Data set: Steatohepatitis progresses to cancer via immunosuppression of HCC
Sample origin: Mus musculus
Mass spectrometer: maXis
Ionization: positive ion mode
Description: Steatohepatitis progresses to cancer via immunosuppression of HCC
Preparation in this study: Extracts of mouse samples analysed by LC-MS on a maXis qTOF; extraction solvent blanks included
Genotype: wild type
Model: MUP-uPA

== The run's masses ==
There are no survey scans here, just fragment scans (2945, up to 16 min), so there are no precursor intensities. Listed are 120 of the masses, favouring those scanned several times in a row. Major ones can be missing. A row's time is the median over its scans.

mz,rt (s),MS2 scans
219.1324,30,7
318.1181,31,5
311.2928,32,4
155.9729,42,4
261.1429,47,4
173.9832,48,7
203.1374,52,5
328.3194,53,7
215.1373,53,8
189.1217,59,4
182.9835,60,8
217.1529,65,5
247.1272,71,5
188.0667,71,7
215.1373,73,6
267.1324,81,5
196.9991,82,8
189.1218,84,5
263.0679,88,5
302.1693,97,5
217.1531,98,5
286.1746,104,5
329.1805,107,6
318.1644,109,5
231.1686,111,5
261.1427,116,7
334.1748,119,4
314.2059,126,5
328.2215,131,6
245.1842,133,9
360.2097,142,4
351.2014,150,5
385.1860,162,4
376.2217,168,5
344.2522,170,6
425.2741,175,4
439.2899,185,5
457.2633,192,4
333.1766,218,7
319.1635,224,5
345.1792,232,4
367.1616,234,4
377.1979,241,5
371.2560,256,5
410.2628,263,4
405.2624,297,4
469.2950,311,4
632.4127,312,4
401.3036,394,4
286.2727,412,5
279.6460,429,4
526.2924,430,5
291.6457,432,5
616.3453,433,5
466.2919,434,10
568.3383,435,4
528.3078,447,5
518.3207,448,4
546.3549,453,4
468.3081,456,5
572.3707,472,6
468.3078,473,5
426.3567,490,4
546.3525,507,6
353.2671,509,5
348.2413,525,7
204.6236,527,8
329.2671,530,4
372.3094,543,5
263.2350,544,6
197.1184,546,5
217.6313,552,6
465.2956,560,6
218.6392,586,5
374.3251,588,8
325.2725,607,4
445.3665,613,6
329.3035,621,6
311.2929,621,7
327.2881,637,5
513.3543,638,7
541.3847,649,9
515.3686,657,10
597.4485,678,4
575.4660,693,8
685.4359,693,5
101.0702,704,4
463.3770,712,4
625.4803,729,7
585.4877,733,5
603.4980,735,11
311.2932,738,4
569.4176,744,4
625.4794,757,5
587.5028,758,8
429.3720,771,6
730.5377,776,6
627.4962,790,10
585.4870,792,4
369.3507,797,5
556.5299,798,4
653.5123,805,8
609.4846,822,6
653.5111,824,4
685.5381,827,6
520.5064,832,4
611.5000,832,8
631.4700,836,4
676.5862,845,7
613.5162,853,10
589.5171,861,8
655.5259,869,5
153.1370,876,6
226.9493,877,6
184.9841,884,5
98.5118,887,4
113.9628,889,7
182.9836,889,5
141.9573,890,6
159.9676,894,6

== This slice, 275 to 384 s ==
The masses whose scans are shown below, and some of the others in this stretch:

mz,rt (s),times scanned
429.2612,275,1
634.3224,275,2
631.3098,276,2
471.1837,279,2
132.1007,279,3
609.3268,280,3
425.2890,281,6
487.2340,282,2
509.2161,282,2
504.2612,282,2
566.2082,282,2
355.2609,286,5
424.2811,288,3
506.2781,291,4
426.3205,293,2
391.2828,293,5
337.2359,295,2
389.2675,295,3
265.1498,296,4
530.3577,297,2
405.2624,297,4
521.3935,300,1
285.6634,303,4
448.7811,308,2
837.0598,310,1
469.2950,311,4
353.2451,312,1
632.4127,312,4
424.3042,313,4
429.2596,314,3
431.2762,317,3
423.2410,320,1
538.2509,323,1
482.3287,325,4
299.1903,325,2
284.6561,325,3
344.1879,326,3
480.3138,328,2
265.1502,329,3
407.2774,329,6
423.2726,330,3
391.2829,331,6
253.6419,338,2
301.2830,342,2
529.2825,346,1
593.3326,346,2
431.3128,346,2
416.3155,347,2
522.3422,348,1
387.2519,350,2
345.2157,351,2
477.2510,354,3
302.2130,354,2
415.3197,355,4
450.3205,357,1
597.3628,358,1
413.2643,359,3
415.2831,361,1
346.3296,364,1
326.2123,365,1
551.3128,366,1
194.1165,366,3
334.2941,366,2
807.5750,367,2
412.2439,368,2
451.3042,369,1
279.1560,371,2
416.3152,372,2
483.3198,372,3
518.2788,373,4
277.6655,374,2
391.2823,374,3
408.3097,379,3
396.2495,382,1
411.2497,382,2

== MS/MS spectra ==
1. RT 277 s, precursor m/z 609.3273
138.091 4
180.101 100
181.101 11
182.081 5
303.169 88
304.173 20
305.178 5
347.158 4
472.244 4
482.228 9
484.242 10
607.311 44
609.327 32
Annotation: Likely formula C33H44N4O7 ([M+H]+, ion C33H45N4O7+). (p = 0.83). Likely class: Tetrapyrroles and derivatives.
Peak formulas, by exact mass:
138.091: C8H12NO+
180.101: C10H14NO2+
182.081: C9H12NO3+
303.169: C17H23N2O3+
609.327: precursor

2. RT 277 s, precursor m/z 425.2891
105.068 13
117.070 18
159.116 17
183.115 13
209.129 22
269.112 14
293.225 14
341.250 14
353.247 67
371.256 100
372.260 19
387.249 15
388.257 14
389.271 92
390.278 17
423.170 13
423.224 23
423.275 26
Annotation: Tentative composition C24H41O6+.

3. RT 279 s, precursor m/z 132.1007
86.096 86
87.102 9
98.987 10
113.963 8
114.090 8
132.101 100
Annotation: Tentatively Leucine, CC(C)CC(N)C(=O)O or a related isomer (C6H13NO2, [M+H]+). (p = 0.61).
Peak formulas, by exact mass:
86.096: C5H12N+ (CH2O2 lost)
114.090: C6H12NO+ (H2O lost)
132.101: precursor

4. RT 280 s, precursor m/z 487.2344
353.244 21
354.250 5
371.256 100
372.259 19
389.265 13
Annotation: Likely formula C24H38O8S ([M+H]+, ion C24H39O8S+). (p = 0.77).
Peak formulas, by exact mass:
371.256: C21H39O3S+ (C3O5 lost)
389.265: C24H37O4+ (H2O4S lost)
Structure candidates for C24H38O8S [M+H]+, most likely first:
CC(CCC(=O)O)C1CCC2C3C(OS(=O)(=O)O)CC4CC(=O)CCC4(C)C3CC(O)C12C (32%)
CC(CCC(=O)O)C1CCC2C3C(O)CC4CC(=O)CCC4(C)C3CC(OS(=O)(=O)O)C12C (in silico) (4%)
CC(CCC(=O)O)C1CCC2C3C(O)C=C4CC(OS(=O)(=O)O)CCC4(C)C3CC(O)C12C (in silico) (3%)
something else (61%)

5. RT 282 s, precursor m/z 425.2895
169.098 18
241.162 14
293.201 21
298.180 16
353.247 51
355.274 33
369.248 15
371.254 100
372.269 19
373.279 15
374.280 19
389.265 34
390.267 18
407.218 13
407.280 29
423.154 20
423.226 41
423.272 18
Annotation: Tentative composition C24H41O6+.

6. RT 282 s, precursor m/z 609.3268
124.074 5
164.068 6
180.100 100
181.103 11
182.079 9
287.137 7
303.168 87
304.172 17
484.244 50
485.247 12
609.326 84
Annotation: Likely formula C33H44N4O7 ([M+H]+, ion C33H45N4O7+). (p = 0.85).
Peak formulas, by exact mass:
124.074: C7H10NO+
180.100: C10H14NO2+
182.079: C9H12NO3+
303.168: C17H23N2O3+
609.326: precursor

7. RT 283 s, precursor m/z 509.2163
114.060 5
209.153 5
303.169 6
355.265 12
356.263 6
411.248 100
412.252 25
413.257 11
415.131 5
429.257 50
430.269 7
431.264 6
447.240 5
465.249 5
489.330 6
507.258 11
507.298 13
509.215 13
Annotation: Elutes with scan 4, and together they fit one molecule, C24H38O8S, as [M+H]+ there and [M+Na]+ here. That would make the ion C24H38NaO8S+.
Peak formulas, by exact mass:
209.153: C13H21O2+
303.169: C22H23O+
411.248: C24H36NaO4+ (H2O4S lost)
429.257: C24H38NaO5+ (SO3 lost)
509.215: precursor

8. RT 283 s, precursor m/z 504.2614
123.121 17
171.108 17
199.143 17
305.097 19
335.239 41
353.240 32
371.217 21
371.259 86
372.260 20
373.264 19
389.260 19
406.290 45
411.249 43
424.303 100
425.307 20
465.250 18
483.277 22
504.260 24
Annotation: Comes out with scan 4, and together they fit one molecule, C24H38O8S, as [M+H]+ there and [M+NH4]+ here. The ion is then C24H42NO8S+.
Peak formulas, by exact mass:
371.217: C23H31O4+
371.259: C21H39O3S+ (C3H3NO5 lost)
424.303: C24H42NO5+ (SO3 lost)
465.250: C22H41O8S+ (C2HN lost)
504.260: precursor

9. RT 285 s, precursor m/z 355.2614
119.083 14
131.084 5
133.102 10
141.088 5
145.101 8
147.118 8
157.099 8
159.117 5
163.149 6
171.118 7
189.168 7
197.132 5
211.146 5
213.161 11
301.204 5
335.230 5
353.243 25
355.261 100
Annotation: Tentative composition C24H35O2+.

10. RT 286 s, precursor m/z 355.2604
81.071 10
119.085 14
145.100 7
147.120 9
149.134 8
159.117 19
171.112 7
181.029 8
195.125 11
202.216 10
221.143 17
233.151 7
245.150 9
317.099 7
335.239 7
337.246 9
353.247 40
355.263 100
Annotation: Tentative composition C24H35O2+.

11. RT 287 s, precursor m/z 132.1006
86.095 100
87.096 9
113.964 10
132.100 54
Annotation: Tentatively Leucine, CC(C)CC(N)C(=O)O or a related isomer (C6H13NO2, [M+H]+). (p = 0.61). Likely class: Carboxylic acids and derivatives.
Peak formulas, by exact mass:
86.095: C5H12N+ (CH2O2 lost)
132.100: precursor

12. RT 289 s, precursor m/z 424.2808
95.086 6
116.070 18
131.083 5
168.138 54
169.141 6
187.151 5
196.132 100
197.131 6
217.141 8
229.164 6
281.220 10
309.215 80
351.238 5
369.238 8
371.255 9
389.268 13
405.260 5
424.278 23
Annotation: Likely formula C22H37N3O5 ([M+H]+, ion C22H38N3O5+). (p = 0.92).
Peak formulas, by exact mass:
95.086: C7H11+
116.070: C5H10NO2+
168.138: C10H18NO+
196.132: C11H18NO2+
197.131: C15H17+
217.141: C11H21O4+
281.220: C16H29N2O2+ (C6H9NO3 lost)
309.215: C17H29N2O3+ (C5H9NO2 lost)
369.238: C19H33N2O5+ (C3H5N lost)
424.278: precursor

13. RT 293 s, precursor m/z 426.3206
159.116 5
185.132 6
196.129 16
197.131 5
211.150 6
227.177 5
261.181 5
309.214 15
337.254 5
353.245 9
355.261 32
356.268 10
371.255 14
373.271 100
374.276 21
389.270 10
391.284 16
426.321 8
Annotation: [M+NH4]+ of C24H40O5; probably cholic acid, CC(CCC(=O)O)C1CCC2C3C(O)CC4CC(O)CCC4(C)C3CC(O)C12C or a near isomer. (p = 0.88). Likely class: Steroids and steroid derivatives.
Peak formulas, by exact mass:
159.116: C12H15+
185.132: C14H17+
227.177: C17H23+
337.254: C24H33O+
355.261: C24H35O2+
373.271: C24H37O3+ (2 H2O + NH3 lost)
391.284: C24H39O4+ (H2O + NH3 lost)
426.321: precursor
Structure candidates for C24H40O5 [M+NH4]+, most likely first:
cholic acid, CC(CCC(=O)O)C1CCC2C3C(O)CC4CC(O)CCC4(C)C3CC(O)C12C (35%)
Muricholic acid, CC(CCC(=O)O)C1CCC2C3C(O)C(O)C4CC(O)CCC4(C)C3CCC12C (16%)
1,3,12-Trihydroxycholan-24-oic acid, CC(CCC(=O)O)C1CCC2C3CCC4CC(O)CC(O)C4(C)C3CC(O)C12C (5%)
avicholic acid, CC(CCC(=O)O)C1C(O)CC2C3C(O)CC4CC(O)CCC4(C)C3CCC21C (4%)
6a,12a-Dihydroxylithocholic acid, CC(CCC(=O)O)C1CCC2C3CC(O)C4CC(O)CCC4(C)C3CC(O)C12C (4%)
something else (36%)

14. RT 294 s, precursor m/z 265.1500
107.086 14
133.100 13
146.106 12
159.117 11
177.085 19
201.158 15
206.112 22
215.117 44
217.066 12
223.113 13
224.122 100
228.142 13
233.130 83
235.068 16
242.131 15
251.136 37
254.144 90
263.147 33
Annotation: Low-mass fragments fit 107.086 C8H11+.

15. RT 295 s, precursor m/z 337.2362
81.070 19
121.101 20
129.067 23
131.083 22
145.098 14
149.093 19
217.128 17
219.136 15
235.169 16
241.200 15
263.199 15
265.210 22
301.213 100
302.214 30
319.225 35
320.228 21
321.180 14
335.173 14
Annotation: Composition C20H33O4+; not identified further. Some main peaks are unassigned, so the spectrum may be mixed.

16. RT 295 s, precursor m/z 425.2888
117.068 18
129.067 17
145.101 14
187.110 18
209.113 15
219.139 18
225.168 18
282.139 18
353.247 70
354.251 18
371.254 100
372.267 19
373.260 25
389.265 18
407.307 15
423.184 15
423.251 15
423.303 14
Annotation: Tentative composition C24H41O6+.

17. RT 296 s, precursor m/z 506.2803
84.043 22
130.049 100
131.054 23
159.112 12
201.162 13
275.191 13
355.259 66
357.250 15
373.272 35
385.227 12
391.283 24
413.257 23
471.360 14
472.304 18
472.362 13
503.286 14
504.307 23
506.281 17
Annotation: Tentative composition C24H44NO8S+. This scan alone may not settle the call. (p = 0.73).
Peak formulas, by exact mass:
201.162: C15H21+
373.272: C21H41O3S+ (C3H3NO5 lost)
391.283: C21H43O4S+ (C3HNO4 lost)
506.281: precursor

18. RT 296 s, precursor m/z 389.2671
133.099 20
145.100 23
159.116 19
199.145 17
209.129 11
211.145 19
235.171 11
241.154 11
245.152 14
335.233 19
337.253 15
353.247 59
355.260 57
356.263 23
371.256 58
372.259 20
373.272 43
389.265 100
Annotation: Composition C24H37O4+; not identified further. May be an in-source fragment. (p = 1.00).
Peak formulas, by exact mass:
133.099: C10H13+
145.100: C11H13+
159.116: C12H15+
199.145: C15H19+ (C9H18O4 lost)
209.129: C16H17+
211.145: C16H19+ (C8H18O4 lost)
235.171: C15H23O2+ (C9H14O2 lost)
245.152: C16H21O2+ (C8H16O2 lost)
335.233: C24H31O+ (3 H2O lost)
353.247: C24H33O2+ (2 H2O lost)
371.256: C24H35O3+ (H2O lost)
389.265: precursor

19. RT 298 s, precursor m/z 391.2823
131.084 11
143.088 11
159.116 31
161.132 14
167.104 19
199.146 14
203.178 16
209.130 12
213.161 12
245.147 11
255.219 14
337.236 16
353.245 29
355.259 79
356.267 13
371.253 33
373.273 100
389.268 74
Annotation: Tentative composition C24H39O4+. (p = 0.90). Likely class: Steroids and steroid derivatives.
Peak formulas, by exact mass:
131.084: C10H11+
159.116: C12H15+
161.132: C12H17+
199.146: C15H19+ (C9H20O4 lost)
203.178: C15H23+ (C9H16O4 lost)
209.130: C16H17+
213.161: C16H21+ (C8H18O4 lost)
337.236: C20H33O4+ (C4H6 lost)
355.259: C24H35O2+ (2 H2O lost)
373.273: C24H37O3+ (H2O lost)

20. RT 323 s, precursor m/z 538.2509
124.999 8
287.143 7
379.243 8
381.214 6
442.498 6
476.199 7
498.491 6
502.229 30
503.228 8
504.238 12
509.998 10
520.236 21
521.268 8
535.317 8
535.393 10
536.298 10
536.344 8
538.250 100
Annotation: Neutral losses: H2O to 520.236, 2 H2O to 502.229.

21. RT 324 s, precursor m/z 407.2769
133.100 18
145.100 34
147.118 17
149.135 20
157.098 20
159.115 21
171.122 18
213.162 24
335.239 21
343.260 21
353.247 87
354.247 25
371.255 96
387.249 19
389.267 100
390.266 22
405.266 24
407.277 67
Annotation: Composition C24H39O5+; not identified further. (p = 0.99). Likely class: Steroids and steroid derivatives.
Peak formulas, by exact mass:
133.100: C10H13+
145.100: C11H13+
159.115: C12H15+
213.162: C16H21+ (C8H18O5 lost)
343.260: C23H35O2+ (CH2O2 + H2O lost)
353.247: C24H33O2+ (3 H2O lost)
371.255: C24H35O3+ (2 H2O lost)
389.267: C24H37O4+ (H2O lost)
407.277: precursor

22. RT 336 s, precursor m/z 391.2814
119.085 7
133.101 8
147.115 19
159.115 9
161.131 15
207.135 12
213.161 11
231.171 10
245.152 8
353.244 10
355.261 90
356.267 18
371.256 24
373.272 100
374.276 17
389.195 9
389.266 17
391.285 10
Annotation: Composition C24H39O4+; not identified further. (p = 1.00). Likely class: Steroids and steroid derivatives.
Peak formulas, by exact mass:
119.085: C9H11+
133.101: C10H13+
147.115: C11H15+
159.115: C12H15+
161.131: C12H17+
207.135: C13H19O2+ (C11H20O2 lost)
213.161: C16H21+ (C8H18O4 lost)
231.171: C16H23O+ (C8H16O3 lost)
245.152: C16H21O2+ (C8H18O2 lost)
355.261: C24H35O2+ (2 H2O lost)
373.272: C24H37O3+ (H2O lost)
391.285: precursor

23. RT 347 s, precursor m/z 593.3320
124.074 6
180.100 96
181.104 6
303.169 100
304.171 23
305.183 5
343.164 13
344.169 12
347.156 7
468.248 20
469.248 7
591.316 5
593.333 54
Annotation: Likely formula C33H44N4O6 ([M+H]+, ion C33H45N4O6+). (p = 0.97). Likely class: Tetrapyrroles and derivatives.
Peak formulas, by exact mass:
124.074: C7H10NO+
180.100: C10H14NO2+
303.169: C17H23N2O3+
347.156: C18H23N2O5+
469.248: C30H33N2O3+
593.333: precursor
Structure candidates for C33H44N4O6 [M+H]+, most likely first:
Urobilinogen, CCC1=C(C)C(Cc2[nH]c(Cc3[nH]c(CC4NC(=O)C(C)=C4CC)c(C)c3CCC(=O)O)c(CCC(=O)O)c2C)NC1=O (47%)
CCC1=C(C)C(Cc2[nH]c(Cc3[nH]c(CC4NC(=O)C(CC)=C4C)c(C)c3CCC(=O)O)c(CCC(=O)O)c2C)NC1=O (14%)
something else (39%)

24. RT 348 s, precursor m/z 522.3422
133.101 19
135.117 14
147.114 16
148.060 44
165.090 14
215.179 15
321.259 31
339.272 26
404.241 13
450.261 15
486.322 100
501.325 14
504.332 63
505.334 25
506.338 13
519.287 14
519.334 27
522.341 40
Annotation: Tentative composition C29H48NO7+. (p = 0.76). Likely class: Steroids and steroid derivatives.
Peak formulas, by exact mass:
133.101: C10H13+
135.117: C10H15+
147.114: C11H15+
148.060: C5H10NO4+
165.090: C10H13O2+
215.179: C16H23+
321.259: C17H37O5+
404.241: C23H34NO5+ (C6H14O2 lost)
486.322: C29H44NO5+ (2 H2O lost)
504.332: C29H46NO6+ (H2O lost)
522.341: precursor
Structure candidates for C29H47NO7 [M+H]+, most likely first:
CC(CCC(=O)OC(=O)C(N)CCC(=O)O)C1CCC2C3C(O)CC4CC(O)CCC4(C)C3CCC12C (20%)
Glutamate conjugated chenodeoxycholic acid, CC(CCC(=O)NC(CCC(=O)O)C(=O)O)C1CCC2C3C(O)CC4CC(O)CCC4(C)C3CCC12C (4%)
something else (76%)

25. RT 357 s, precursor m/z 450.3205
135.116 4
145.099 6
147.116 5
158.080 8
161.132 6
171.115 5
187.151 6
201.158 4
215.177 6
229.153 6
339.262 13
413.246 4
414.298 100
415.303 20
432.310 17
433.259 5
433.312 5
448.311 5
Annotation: Level 3: C26H43NO5 | [M+H]+ | Glycoursodeoxycholic acid or isomer | CC12CCC(O)CC1CC(O)C1C2CCC2(C)C(C(C)CCC(=O)NCC(=O)O)CCC12 The spectrum does not separate it from Glycohyodeoxycholic acid (CC(CCC(=O)NCC(=O)O)C1CCC2C3CC(O)C4CC(O)CCC4(C)C3CCC12C). Belongs to Lipids and lipid-like molecules > Steroids and steroid derivatives.
Peak formulas, by exact mass:
135.116: C10H15+
147.116: C11H15+
158.080: C7H12NO3+
161.132: C12H17+
215.177: C16H23+
414.298: C26H40NO3+ (2 H2O lost)
432.310: C26H42NO4+ (H2O lost)

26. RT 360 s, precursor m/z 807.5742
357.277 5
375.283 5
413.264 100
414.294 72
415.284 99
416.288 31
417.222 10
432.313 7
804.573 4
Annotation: Tentative composition C48H80NaO8+. (p = 0.55)

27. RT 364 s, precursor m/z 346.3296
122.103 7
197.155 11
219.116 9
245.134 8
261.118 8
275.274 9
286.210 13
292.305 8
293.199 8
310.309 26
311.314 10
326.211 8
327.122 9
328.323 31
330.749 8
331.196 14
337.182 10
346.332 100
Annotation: Tentative composition C20H44NO3+.

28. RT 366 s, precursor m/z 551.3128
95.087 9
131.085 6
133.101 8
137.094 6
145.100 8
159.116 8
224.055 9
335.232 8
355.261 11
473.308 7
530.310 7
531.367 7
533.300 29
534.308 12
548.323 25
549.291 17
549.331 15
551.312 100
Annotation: Neutral losses: H2O to 533.300. Low-mass fragments fit 159.116 C12H15+, 133.101 C10H13+.

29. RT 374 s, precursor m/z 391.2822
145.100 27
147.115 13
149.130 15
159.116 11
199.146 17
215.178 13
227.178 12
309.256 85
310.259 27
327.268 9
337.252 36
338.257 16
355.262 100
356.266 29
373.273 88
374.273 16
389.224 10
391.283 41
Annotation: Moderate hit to 12-Ketolithocholic acid, CC(CCC(=O)O)C1CCC2C3CCC4CC(O)CCC4(C)C3CC(=O)C12C; C24H38O4 as [M+H]+. The formula is firmer than the structure. Compound class: Lipids and lipid-like molecules > Steroids and steroid derivatives.
Peak formulas, by exact mass:
145.100: C11H13+
147.115: C11H15+
149.130: C11H17+
159.116: C12H15+
199.146: C15H19+ (C9H20O4 lost)
215.178: C16H23+ (C8H16O4 lost)
227.178: C17H23+ (C7H16O4 lost)
309.256: C23H33+
327.268: C23H35O+ (CH2O2 + H2O lost)
337.252: C24H33O+ (3 H2O lost)
355.262: C24H35O2+ (2 H2O lost)
373.273: C24H37O3+ (H2O lost)
391.283: precursor

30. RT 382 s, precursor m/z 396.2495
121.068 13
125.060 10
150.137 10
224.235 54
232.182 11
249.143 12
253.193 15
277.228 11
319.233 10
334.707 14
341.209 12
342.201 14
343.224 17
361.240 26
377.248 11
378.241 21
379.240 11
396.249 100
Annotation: Neutral losses: H2O to 378.241. Formula candidates: C18H39NO6P+ 0.78. If right, neutral C18H38NO6P, [M+H]+. Assuming C18H39NO6P+: peaks explained: 378.241 C18H37NO5P+, 343.224 C15H36O6P+, 342.201 C14H33NO6P+, 224.235 C15H30N+, 125.060 C7H9O2+.

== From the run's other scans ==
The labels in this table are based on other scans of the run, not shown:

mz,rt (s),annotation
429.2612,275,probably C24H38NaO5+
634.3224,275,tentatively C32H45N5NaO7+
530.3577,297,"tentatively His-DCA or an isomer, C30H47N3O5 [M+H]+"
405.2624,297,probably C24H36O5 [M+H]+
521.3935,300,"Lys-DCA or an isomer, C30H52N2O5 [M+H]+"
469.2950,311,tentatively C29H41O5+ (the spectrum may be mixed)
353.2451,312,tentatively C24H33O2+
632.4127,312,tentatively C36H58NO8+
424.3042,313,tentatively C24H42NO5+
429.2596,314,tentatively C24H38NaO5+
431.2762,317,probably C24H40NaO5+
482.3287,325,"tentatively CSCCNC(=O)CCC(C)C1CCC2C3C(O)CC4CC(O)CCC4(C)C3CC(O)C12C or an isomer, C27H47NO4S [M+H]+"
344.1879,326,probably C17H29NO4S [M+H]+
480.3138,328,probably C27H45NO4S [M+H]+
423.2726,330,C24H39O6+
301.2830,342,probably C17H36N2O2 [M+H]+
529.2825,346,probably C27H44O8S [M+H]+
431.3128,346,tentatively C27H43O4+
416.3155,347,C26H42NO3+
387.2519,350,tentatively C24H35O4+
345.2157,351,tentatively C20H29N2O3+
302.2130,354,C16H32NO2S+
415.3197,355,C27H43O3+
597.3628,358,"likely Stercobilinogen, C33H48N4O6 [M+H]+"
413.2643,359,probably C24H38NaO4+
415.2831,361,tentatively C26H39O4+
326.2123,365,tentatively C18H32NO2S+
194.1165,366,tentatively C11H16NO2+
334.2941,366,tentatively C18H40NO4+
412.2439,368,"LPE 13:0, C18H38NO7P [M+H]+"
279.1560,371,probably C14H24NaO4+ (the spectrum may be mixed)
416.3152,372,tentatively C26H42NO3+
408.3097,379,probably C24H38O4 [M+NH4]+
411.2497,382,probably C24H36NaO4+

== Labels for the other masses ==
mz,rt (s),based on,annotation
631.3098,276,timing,probably [M+Na]+ of the molecule that gives 609.3268 (C33H44N4O7)
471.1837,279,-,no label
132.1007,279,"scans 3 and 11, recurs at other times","tentatively Leucine or an isomer, C6H13NO2 [M+H]+ (perhaps background, or a peak's tail)"
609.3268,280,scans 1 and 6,probably C33H44N4O7 [M+H]+
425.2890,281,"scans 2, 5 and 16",tentatively C24H41O6+
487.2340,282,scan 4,probably C24H38O8S [M+H]+
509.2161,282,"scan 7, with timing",probably [M+Na]+ of the molecule that gives 487.2340 (C24H38O8S)
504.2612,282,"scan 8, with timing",probably [M+NH4]+ of the molecule that gives 487.2340 (C24H38O8S)
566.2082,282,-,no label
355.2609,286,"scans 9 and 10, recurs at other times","tentatively C24H35O2+ (perhaps background, or a peak's tail)"
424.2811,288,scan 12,probably C22H37N3O5 [M+H]+
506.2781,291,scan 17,tentatively C24H44NO8S+
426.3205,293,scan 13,"likely cholic acid or an isomer, C24H40O5 [M+NH4]+"
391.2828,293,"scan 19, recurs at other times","tentatively C24H39O4+ (perhaps background, or a peak's tail)"
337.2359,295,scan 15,probably C20H33O4+ (the spectrum may be mixed)
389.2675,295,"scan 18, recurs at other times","C24H37O4+ (perhaps background, or a peak's tail)"
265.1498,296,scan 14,no label
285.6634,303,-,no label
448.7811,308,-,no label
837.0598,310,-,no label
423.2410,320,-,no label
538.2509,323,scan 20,no label
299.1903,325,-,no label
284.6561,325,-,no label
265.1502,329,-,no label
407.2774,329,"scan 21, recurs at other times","C24H39O5+ (perhaps background, or a peak's tail)"
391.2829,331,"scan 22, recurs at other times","C24H39O4+ (perhaps background, or a peak's tail)"
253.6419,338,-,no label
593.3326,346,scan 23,probably C33H44N4O6 [M+H]+
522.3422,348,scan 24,tentatively C29H48NO7+
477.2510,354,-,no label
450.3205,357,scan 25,"tentatively Glycoursodeoxycholic acid or an isomer, C26H43NO5 [M+H]+"
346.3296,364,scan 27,tentatively C20H44NO3+
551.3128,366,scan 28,no label
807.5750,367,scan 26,tentatively C48H80NaO8+
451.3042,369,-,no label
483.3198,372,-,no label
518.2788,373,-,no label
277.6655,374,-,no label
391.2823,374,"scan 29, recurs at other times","tentatively 12-Ketolithocholic acid or an isomer, C24H38O4 [M+H]+ (perhaps background, or a peak's tail)"
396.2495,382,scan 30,no label

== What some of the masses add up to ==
- At 280 s, 2 masses probably come from one molecule, C33H44N4O7: 609.3268 [M+H]+ and 631.3098 [M+Na]+.
- At 282 s, 3 masses probably come from one molecule, C24H38O8S: 487.2340 [M+H]+, 509.2161 [M+Na]+ and 504.2612 [M+NH4]+.